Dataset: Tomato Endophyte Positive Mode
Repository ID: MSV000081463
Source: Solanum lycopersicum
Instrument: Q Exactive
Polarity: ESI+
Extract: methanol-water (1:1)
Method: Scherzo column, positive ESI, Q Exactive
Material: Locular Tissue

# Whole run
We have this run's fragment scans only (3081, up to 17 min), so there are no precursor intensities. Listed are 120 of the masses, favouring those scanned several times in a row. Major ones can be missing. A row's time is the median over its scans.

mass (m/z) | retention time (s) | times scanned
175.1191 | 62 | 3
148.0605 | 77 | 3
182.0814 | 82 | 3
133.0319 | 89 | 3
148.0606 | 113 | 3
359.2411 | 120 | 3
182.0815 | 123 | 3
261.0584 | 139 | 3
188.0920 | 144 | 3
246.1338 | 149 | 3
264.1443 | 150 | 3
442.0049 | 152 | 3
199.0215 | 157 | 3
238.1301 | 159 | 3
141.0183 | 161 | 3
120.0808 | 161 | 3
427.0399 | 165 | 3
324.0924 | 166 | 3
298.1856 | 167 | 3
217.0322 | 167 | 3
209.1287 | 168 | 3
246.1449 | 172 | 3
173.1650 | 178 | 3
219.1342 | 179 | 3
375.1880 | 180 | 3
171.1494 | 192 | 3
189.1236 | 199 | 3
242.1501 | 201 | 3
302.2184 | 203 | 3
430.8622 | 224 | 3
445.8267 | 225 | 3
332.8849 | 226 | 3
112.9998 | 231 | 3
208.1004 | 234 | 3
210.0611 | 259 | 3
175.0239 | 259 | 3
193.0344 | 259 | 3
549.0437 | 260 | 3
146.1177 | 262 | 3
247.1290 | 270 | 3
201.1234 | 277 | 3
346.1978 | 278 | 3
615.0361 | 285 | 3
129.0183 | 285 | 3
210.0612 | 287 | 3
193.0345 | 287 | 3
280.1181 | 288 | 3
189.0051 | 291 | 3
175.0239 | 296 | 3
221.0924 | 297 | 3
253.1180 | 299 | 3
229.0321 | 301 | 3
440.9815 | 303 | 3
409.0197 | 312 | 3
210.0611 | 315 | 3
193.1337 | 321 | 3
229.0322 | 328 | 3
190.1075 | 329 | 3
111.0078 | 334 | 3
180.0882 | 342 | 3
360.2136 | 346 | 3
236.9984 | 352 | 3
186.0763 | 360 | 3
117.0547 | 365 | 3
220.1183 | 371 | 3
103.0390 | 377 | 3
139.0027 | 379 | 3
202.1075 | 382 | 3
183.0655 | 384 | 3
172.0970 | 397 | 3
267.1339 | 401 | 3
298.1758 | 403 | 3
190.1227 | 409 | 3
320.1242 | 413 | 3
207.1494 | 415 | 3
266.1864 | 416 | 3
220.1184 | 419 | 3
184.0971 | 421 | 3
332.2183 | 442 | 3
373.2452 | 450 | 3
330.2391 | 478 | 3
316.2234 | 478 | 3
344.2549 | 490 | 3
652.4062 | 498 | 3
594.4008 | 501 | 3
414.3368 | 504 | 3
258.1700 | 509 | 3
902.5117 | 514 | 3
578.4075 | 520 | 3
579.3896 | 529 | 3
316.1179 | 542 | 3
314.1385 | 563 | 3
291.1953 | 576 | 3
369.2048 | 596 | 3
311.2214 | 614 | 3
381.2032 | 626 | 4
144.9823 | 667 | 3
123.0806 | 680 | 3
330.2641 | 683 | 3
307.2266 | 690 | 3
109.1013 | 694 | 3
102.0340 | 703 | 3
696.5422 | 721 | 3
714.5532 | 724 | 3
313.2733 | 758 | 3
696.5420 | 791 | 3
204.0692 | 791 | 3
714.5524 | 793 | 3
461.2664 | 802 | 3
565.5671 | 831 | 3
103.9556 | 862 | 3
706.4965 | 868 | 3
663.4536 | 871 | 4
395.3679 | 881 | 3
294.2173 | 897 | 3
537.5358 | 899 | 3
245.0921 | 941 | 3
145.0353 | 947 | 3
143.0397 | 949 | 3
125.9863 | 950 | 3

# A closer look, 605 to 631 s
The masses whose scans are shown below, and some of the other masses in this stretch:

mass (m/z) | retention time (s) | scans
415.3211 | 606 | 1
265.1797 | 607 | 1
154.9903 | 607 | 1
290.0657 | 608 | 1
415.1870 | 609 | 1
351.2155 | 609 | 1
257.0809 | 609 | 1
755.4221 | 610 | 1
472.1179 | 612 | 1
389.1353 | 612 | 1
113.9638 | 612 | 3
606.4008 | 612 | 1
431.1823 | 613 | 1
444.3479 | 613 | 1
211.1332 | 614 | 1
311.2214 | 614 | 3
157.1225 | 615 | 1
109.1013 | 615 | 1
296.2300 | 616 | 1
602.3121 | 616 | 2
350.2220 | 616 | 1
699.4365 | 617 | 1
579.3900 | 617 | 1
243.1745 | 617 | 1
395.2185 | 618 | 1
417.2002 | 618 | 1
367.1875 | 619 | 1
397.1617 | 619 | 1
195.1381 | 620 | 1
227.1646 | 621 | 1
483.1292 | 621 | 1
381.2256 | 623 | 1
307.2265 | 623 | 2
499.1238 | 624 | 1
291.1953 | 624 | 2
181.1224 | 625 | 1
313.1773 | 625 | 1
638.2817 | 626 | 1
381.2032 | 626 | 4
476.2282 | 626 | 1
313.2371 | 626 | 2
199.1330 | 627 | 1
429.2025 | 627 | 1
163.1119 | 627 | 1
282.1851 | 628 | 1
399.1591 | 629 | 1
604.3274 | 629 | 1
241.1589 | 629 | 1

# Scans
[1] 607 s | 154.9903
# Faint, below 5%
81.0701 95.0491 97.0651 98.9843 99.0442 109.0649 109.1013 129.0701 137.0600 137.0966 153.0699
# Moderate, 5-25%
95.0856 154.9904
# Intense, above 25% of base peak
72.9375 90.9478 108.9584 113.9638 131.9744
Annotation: Reads as inorganic or metal-containing ion. Estimated probability 0.80.

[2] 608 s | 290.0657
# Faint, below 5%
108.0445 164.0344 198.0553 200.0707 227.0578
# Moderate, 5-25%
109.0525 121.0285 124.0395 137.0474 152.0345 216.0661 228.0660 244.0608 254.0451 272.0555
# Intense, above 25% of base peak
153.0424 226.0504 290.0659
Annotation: Tentatively 3-(5-carboxy-2-hydroxyanilino)-4-hydroxybenzoic acid, O=C(O)c1ccc(O)c(Nc2cc(C(=O)O)ccc2O)c1 or a related isomer (C14H11NO6, [M+H]+). Estimated probability 0.50.
Candidates for C14H11NO6 [M+H]+, with the chance of each:
- 0.36 3-(5-carboxy-2-hydroxyanilino)-4-hydroxybenzoic acid, O=C(O)c1ccc(O)c(Nc2cc(C(=O)O)ccc2O)c1
- 0.64 none of these
Peak formulas, by exact mass:
- m/z 290.0659 precursor
- m/z 272.0555 C14H10NO5+ (loss of H2O)
- m/z 254.0451 C14H8NO4+ (loss of 2 H2O)
- m/z 244.0608 C13H10NO4+ (loss of CH2O2)
- m/z 228.0660 C13H10NO3+ (loss of CH2O3)
- m/z 226.0504 C13H8NO3+ (loss of CH2O2 + H2O)
- m/z 216.0661 C12H10NO3+ (loss of C2H2O3)
- m/z 200.0707 C12H10NO2+ (loss of C2H2O4)
- m/z 198.0553 C12H8NO2+ (loss of C2H4O4)
- m/z 164.0344 C8H6NO3+
- m/z 153.0424 C7H7NO3+•
- m/z 152.0345 C7H6NO3+
- m/z 137.0474 C7H7NO2+•
- m/z 124.0395 C6H6NO2+
- m/z 121.0285 C7H5O2+
- m/z 109.0525 C6H7NO+•
- m/z 108.0445 C6H6NO+

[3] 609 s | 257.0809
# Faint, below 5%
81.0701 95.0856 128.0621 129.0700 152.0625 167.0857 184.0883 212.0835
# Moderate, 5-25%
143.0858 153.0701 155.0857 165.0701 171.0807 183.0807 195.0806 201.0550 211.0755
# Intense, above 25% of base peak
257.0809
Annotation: Ion formula C15H13O4+; adduct and structure open. Estimated probability 1.00.
Peak formulas, by exact mass:
- m/z 257.0809 precursor
- m/z 212.0835 C14H12O2+•
- m/z 211.0755 C14H11O2+ (loss of CH2O2)
- m/z 201.0550 C12H9O3+ (loss of C3H4O)
- m/z 195.0806 C14H11O+ (loss of CH2O3)
- m/z 184.0883 C13H12O+•
- m/z 183.0807 C13H11O+ (loss of C2H2O3)
- m/z 171.0807 C12H11O+ (loss of C3H2O3)
- m/z 167.0857 C13H11+ (loss of C2H2O4)
- m/z 165.0701 C13H9+ (loss of C2H4O4)
- m/z 155.0857 C12H11+
- m/z 153.0701 C12H9+
- m/z 152.0625 C12H8+•
- m/z 143.0858 C11H11+
- m/z 129.0700 C10H9+
- m/z 128.0621 C10H8+•

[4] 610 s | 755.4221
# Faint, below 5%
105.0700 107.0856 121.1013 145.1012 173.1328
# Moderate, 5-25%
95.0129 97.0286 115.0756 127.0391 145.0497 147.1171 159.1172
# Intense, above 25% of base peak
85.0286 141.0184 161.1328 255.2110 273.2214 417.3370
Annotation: C39H63O14+; most likely C39H62O14 as [M+H]+. No structure assigned. Estimated probability 0.89. Likely class: Steroids and steroid derivatives.
Peak formulas, by exact mass:
- m/z 417.3370 C27H45O3+
- m/z 273.2214 C19H29O+
- m/z 255.2110 C19H27+
- m/z 173.1328 C13H17+
- m/z 161.1328 C12H17+
- m/z 159.1172 C12H15+
- m/z 147.1171 C11H15+
- m/z 145.1012 C11H13+
- m/z 145.0497 C6H9O4+
- m/z 141.0184 C6H5O4+
- m/z 127.0391 C6H7O3+
- m/z 121.1013 C9H13+
- m/z 115.0756 C6H11O2+
- m/z 107.0856 C8H11+
- m/z 105.0700 C8H9+
- m/z 97.0286 C5H5O2+
- m/z 95.0129 C5H3O2+
- m/z 85.0286 C4H5O2+

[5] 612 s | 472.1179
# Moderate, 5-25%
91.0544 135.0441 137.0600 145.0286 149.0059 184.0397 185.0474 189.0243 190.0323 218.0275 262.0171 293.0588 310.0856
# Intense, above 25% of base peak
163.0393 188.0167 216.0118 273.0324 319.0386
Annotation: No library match. Tentative formulas, best first: C22H22N3O7S+ 0.36. Fragments with one fitting formula: 91.0544 C7H7+.

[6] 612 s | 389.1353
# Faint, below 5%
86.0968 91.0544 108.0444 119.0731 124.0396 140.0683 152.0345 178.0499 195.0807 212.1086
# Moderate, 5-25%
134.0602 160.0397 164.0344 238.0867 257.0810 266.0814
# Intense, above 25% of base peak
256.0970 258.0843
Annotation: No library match. Tentative formulas, best first: C19H21N2O7+ 0.44.

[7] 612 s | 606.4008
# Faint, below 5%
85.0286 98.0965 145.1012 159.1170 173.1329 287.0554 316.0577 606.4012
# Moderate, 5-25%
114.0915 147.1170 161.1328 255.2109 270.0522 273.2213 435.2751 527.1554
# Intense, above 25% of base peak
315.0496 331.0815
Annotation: Tentative composition C34H56NO8+. A better scan would help confirm this. Estimated probability 0.80.
Peak formulas, by exact mass:
- m/z 606.4012 precursor
- m/z 435.2751 C25H39O6+
- m/z 331.0815 C17H15O7+
- m/z 273.2213 C19H29O+
- m/z 255.2109 C19H27+
- m/z 161.1328 C12H17+
- m/z 147.1170 C11H15+
- m/z 114.0915 C6H12NO+

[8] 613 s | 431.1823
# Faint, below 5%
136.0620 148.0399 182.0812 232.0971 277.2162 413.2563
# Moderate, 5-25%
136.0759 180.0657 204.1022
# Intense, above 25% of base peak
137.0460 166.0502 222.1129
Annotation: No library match. No confident formula. Fragments with one fitting formula: 137.0460 C5H5N4O+, 136.0759 C8H10NO+.

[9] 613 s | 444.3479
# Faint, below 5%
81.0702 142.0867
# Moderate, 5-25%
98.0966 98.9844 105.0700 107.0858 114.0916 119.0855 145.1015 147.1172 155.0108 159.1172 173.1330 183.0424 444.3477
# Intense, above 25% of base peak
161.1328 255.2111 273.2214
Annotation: Tentatively CC1CCC2(OC3CC4C5CCC6CC(O)CCC6(C)C5CCC4(C)C3C2C)N(C=O)C1 or a related isomer (C28H45NO3, [M+H]+). Estimated probability 0.51. Likely class: Steroids and steroid derivatives.
Candidates for C28H45NO3 [M+H]+, with the chance of each:
- 0.30 CC1CCC2(OC3CC4C5CCC6CC(O)CCC6(C)C5CCC4(C)C3C2C)N(C=O)C1
- 0.05 CC1CCC2(NC1)OC1CC3C4CCC5CC(OC=O)CCC5(C)C4CCC3(C)C1C2C (in silico)
- 0.65 none of these
Peak formulas, by exact mass:
- m/z 444.3477 precursor
- m/z 273.2214 C19H29O+
- m/z 255.2111 C19H27+
- m/z 173.1330 C13H17+
- m/z 161.1328 C12H17+
- m/z 159.1172 C12H15+
- m/z 147.1172 C11H15+
- m/z 145.1015 C11H13+
- m/z 142.0867 C7H12NO2+
- m/z 119.0855 C9H11+
- m/z 114.0916 C6H12NO+
- m/z 107.0858 C8H11+
- m/z 105.0700 C8H9+
- m/z 98.0966 C6H12N+
- m/z 81.0702 C6H9+

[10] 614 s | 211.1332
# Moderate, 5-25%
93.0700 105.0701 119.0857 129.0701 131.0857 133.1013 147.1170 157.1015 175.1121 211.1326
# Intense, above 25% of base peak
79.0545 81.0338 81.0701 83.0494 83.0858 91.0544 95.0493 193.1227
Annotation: Level 3: related to the [M+H-H2O]+ ion of Brassylic acid, O=C(O)CCCCCCCCCCCC(=O)O, with -CH4 (-16.0313 Da). Ion formula C12H19O3+. The scaffold is a hypothesis.
Peak formulas, by exact mass:
- m/z 211.1326 precursor
- m/z 193.1227 C12H17O2+ (loss of H2O)
- m/z 175.1121 C12H15O+ (loss of 2 H2O)
- m/z 157.1015 C12H13+ (loss of 3 H2O)
- m/z 147.1170 C11H15+ (loss of CH2O2 + H2O)
- m/z 133.1013 C10H13+ (loss of C2H6O3)
- m/z 131.0857 C10H11+
- m/z 129.0701 C10H9+
- m/z 119.0857 C9H11+ (loss of C3H8O3)
- m/z 105.0701 C8H9+
- m/z 95.0493 C6H7O+
- m/z 93.0700 C7H9+
- m/z 91.0544 C7H7+
- m/z 83.0858 C6H11+
- m/z 83.0494 C5H7O+
- m/z 81.0701 C6H9+
- m/z 81.0338 C5H5O+
- m/z 79.0545 C6H7+

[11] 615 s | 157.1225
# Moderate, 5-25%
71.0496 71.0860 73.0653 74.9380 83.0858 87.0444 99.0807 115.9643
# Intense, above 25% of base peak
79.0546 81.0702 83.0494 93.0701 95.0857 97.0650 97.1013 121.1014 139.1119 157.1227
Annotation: C9H17O2+; most likely C9H16O2 as [M+H]+. No structure assigned. Estimated probability 0.98.
Candidates for C9H16O2 [M+H]+, with the chance of each:
- 0.34 Delta-nonalactone, CCCCC1CCCC(=O)O1
- 0.08 -Nonanolactone, CCCCCC1CCC(=O)O1
- 0.03 4-Oxononanal, CCCCCC(=O)CCC=O
- 0.55 none of these
Peak formulas, by exact mass:
- m/z 157.1227 precursor
- m/z 139.1119 C9H15O+ (loss of H2O)
- m/z 121.1014 C9H13+ (loss of 2 H2O)
- m/z 99.0807 C6H11O+ (loss of C3H6O)
- m/z 97.1013 C7H13+ (loss of C2H4O2)
- m/z 97.0650 C6H9O+ (loss of C3H8O)
- m/z 95.0857 C7H11+ (loss of C2H6O2)
- m/z 93.0701 C7H9+
- m/z 87.0444 C4H7O2+ (loss of C5H10)
- m/z 83.0858 C6H11+ (loss of C3H6O2)
- m/z 83.0494 C5H7O+ (loss of C4H10O)
- m/z 81.0702 C6H9+ (loss of C3H8O2)
- m/z 79.0546 C6H7+
- m/z 73.0653 C4H9O+ (loss of C5H8O)
- m/z 71.0860 C5H11+ (loss of C4H6O2)
- m/z 71.0496 C4H7O+ (loss of C5H10O)

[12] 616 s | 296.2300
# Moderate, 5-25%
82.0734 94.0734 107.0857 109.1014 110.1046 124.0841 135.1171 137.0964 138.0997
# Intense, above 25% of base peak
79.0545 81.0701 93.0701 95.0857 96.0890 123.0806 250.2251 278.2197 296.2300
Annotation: Ion formula C18H31O3+; adduct and structure open. The selected precursor is its M+1 isotope peak. Estimated probability 0.98.

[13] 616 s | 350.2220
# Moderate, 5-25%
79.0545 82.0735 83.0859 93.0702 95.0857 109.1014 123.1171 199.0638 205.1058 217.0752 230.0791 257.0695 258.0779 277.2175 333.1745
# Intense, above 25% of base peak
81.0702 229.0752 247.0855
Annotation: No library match. No confident formula. Fragments with one fitting formula: 123.1171 C9H15+, 109.1014 C8H13+, 95.0857 C7H11+, 93.0702 C7H9+, 83.0859 C6H11+, 81.0702 C6H9+, 79.0545 C6H7+.

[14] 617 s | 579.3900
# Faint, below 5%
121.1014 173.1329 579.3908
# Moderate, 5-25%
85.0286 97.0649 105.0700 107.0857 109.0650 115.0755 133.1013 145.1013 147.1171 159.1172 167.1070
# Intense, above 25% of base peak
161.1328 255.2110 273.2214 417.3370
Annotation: Likely Timosaponin a1, CC1CCC2(OC1)OC1CC3C4CCC5CC(OC6OC(CO)C(O)C(O)C6O)CCC5(C)C4CCC3(C)C1C2C or a close isomer (C33H54O8, [M+H]+). Estimated probability 0.80.
Candidates, with the chance of each:
- 0.06 Timosaponin a1, CC1CCC2(OC1)OC1CC3C4CCC5CC(OC6OC(CO)C(O)C(O)C6O)CCC5(C)C4CCC3(C)C1C2C as [M+H]+
- 0.04 Asparagoside B, CC(CCC1(O)OC2CC3C4CCC5CC(O)CCC5(C)C4CCC3(C)C2C1C)COC1OC(CO)C(O)C(O)C1O as [M+H-H2O]+
- 0.04 CC1CCC2(OC1)OC1CC3C4CCC5CC(OC(O)C(O)=C(O)C(O)CCO)CCC5(C)C4CCC3(C)C1C2C as [M+H]+
- 0.86 none of these
Peak formulas, by exact mass:
- m/z 579.3908 precursor
- m/z 417.3370 C27H45O3+
- m/z 273.2214 C19H29O+
- m/z 255.2110 C19H27+
- m/z 173.1329 C13H17+
- m/z 167.1070 C10H15O2+
- m/z 161.1328 C12H17+
- m/z 159.1172 C12H15+
- m/z 147.1171 C11H15+
- m/z 145.1013 C11H13+
- m/z 133.1013 C10H13+
- m/z 121.1014 C9H13+
- m/z 115.0755 C6H11O2+
- m/z 109.0650 C7H9O+
- m/z 107.0857 C8H11+
- m/z 105.0700 C8H9+
- m/z 97.0649 C6H9O+
- m/z 85.0286 C4H5O2+

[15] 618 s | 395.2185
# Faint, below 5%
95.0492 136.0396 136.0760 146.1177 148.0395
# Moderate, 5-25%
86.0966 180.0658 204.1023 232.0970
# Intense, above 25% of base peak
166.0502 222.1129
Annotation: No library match. Tentative formulas, best first: C20H31N2O6+ 0.75. The first would be C20H30N2O6 as [M+H]+. Under C20H31N2O6+: fragments: 232.0970 C13H14NO3+, 222.1129 C12H16NO3+, 204.1023 C12H14NO2+, 180.0658 C9H10NO3+, 166.0502 C8H8NO3+, 146.1177 C7H16NO2+, 86.0966 C5H12N+.

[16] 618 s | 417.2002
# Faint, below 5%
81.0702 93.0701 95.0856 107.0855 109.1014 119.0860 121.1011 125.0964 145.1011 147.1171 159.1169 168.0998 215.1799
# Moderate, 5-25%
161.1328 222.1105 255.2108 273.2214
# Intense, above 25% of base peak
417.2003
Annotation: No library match. Tentative formulas, best first: C20H30N2NaO6+ 0.16. Fragments with one fitting formula: 161.1328 C12H17+, 159.1169 C12H15+, 147.1171 C11H15+, 145.1011 C11H13+, 125.0964 C8H13O+, 121.1011 C9H13+, 119.0860 C9H11+, 109.1014 C8H13+, 107.0855 C8H11+, 95.0856 C7H11+, 93.0701 C7H9+, 81.0702 C6H9+.

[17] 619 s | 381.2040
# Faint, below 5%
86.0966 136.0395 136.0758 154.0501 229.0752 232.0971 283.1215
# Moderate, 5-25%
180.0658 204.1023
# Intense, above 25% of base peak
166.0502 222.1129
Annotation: Tentative composition C22H30NaO4+. A better scan would help confirm this. Much of the strong signal is not assigned to this ion.

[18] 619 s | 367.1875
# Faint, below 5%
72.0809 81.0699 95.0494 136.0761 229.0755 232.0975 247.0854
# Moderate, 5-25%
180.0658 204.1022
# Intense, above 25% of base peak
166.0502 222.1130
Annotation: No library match. Tentative formulas, best first: C18H27N2O6+ 0.30.

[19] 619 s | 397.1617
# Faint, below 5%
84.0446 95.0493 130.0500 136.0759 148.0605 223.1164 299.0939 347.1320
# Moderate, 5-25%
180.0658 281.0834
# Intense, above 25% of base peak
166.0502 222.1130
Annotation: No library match. No confident formula.

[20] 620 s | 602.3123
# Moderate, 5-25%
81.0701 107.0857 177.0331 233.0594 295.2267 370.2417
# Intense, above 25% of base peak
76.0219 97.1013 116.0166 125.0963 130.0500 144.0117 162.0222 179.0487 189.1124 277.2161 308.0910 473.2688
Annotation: C28H48N3O9S+; most likely C28H47N3O9S as [M+H]+. No structure assigned. Estimated probability 0.81.
Peak formulas, by exact mass:
- m/z 473.2688 C23H41N2O6S+
- m/z 370.2417 C20H36NO3S+
- m/z 295.2267 C18H31O3+
- m/z 277.2161 C18H29O2+
- m/z 189.1124 C9H17O4+
- m/z 162.0222 C5H8NO3S+
- m/z 144.0117 C5H6NO2S+
- m/z 130.0500 C5H8NO3+
- m/z 125.0963 C8H13O+
- m/z 116.0166 C4H6NOS+
- m/z 107.0857 C8H11+
- m/z 97.1013 C7H13+
- m/z 81.0701 C6H9+
- m/z 76.0219 C2H6NS+

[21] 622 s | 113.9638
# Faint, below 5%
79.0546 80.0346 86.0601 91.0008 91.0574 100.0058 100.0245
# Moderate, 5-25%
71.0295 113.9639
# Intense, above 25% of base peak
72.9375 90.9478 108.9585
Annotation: Reads as iron adduct ion (FeC2H4NO+). Estimated probability 0.97.

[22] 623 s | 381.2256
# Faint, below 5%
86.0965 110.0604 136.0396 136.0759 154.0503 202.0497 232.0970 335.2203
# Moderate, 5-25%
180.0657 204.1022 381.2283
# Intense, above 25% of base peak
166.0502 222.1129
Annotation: Tentative composition C19H34NaO6+. Another ion of the same compound would help confirm this. Much of the strong signal is not assigned to this ion.

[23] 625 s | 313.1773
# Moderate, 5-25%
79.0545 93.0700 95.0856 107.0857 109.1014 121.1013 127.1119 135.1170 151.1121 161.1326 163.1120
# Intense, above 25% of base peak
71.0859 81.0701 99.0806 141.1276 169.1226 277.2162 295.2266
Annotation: Tentative composition C18H26NaO3+. Another ion of the same compound would help confirm this. Estimated probability 0.87.
Peak formulas, by exact mass:
- m/z 169.1226 C10H17O2+
- m/z 163.1120 C11H15O+
- m/z 161.1326 C12H17+
- m/z 151.1121 C10H15O+
- m/z 141.1276 C9H17O+
- m/z 135.1170 C10H15+
- m/z 127.1119 C8H15O+
- m/z 121.1013 C9H13+
- m/z 109.1014 C8H13+
- m/z 107.0857 C8H11+
- m/z 99.0806 C6H11O+
- m/z 95.0856 C7H11+
- m/z 93.0700 C7H9+
- m/z 81.0701 C6H9+
- m/z 79.0545 C6H7+
- m/z 71.0859 C5H11+

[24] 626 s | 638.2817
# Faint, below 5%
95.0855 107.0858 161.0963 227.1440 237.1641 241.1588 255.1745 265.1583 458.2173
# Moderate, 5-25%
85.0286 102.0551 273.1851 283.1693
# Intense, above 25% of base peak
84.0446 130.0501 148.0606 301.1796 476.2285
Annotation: C31H44NO13+; most likely C31H43NO13 as [M+H]+. No structure assigned. Estimated probability 0.85.
Peak formulas, by exact mass:
- m/z 476.2285 C25H34NO8+
- m/z 301.1796 C19H25O3+
- m/z 283.1693 C19H23O2+
- m/z 273.1851 C18H25O2+
- m/z 265.1583 C19H21O+
- m/z 255.1745 C18H23O+
- m/z 148.0606 C5H10NO4+
- m/z 130.0501 C5H8NO3+
- m/z 102.0551 C4H8NO2+
- m/z 85.0286 C4H5O2+
- m/z 84.0446 C4H6NO+

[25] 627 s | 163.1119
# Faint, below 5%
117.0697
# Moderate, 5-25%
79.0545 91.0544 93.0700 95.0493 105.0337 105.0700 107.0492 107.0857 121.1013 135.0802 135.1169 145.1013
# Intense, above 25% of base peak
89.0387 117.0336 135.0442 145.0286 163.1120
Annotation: Ion formula C11H15O+; adduct and structure open.

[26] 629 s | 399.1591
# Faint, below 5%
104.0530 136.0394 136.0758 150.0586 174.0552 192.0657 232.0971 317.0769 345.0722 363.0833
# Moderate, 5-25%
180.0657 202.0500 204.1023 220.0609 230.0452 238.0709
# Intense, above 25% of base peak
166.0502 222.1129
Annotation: Tentative composition C18H27N2O6S+. Estimated probability 0.69.
Peak formulas, by exact mass:
- m/z 238.0709 C11H12NO5+
- m/z 232.0971 C13H14NO3+
- m/z 222.1129 C12H16NO3+
- m/z 220.0609 C11H10NO4+
- m/z 204.1023 C12H14NO2+
- m/z 202.0500 C11H8NO3+
- m/z 180.0657 C9H10NO3+
- m/z 174.0552 C10H8NO2+
- m/z 166.0502 C8H8NO3+

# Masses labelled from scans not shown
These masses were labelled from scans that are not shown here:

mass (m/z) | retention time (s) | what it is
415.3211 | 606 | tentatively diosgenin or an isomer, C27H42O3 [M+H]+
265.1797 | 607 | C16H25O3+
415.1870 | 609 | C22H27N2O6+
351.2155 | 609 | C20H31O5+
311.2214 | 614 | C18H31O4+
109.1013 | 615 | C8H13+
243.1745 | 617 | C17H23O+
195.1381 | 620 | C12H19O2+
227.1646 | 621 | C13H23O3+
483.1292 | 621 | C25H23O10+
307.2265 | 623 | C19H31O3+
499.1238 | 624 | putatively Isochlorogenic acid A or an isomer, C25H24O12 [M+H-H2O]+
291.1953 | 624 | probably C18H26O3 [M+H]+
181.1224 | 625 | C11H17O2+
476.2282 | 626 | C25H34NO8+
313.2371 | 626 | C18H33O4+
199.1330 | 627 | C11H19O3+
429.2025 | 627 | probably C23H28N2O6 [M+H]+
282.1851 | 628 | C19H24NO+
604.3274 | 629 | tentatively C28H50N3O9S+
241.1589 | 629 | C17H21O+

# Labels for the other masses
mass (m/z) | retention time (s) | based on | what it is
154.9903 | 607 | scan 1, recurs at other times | probably an inorganic or metal-containing ion (perhaps background, or a peak's tail)
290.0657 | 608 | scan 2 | tentatively 3-(5-carboxy-2-hydroxyanilino)-4-hydroxybenzoic acid or an isomer, C14H11NO6 [M+H]+
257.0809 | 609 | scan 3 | C15H13O4+
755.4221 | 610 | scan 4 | probably C39H62O14 [M+H]+
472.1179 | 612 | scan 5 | unknown
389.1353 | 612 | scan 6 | unknown
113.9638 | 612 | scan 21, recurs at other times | probably an iron adduct ion (perhaps background, or a peak's tail)
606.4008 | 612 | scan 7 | tentatively C34H56NO8+
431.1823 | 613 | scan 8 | unknown
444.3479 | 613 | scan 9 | tentatively CC1CCC2(OC3CC4C5CCC6CC(O)CCC6(C)C5CCC4(C)C3C2C)N(C=O)C1 or an isomer, C28H45NO3 [M+H]+
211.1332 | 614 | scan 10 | C12H19O3+
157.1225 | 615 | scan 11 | probably C9H16O2 [M+H]+
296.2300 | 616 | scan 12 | perhaps an isotope peak of C18H31O3+
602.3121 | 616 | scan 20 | probably C28H47N3O9S [M+H]+
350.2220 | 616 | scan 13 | unknown
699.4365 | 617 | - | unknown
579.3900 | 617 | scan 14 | likely Timosaponin a1 or an isomer, C33H54O8 [M+H]+
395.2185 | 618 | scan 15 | unknown
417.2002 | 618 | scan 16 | unknown
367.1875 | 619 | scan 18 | unknown
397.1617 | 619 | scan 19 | unknown
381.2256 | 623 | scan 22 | tentatively C19H34NaO6+ (the spectrum may be mixed)
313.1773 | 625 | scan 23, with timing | probably [M+Na]+ of the molecule that gives 291.1953 (C18H26O3)
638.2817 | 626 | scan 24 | probably C31H43NO13 [M+H]+
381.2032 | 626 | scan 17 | tentatively C22H30NaO4+ (the spectrum may be mixed)
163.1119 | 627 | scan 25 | probably C11H15O+
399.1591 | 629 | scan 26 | tentatively C18H27N2O6S+

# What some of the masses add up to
- At 624 s, 2 masses probably come from one molecule, C18H26O3: 291.1953 [M+H]+ and 313.1773 [M+Na]+.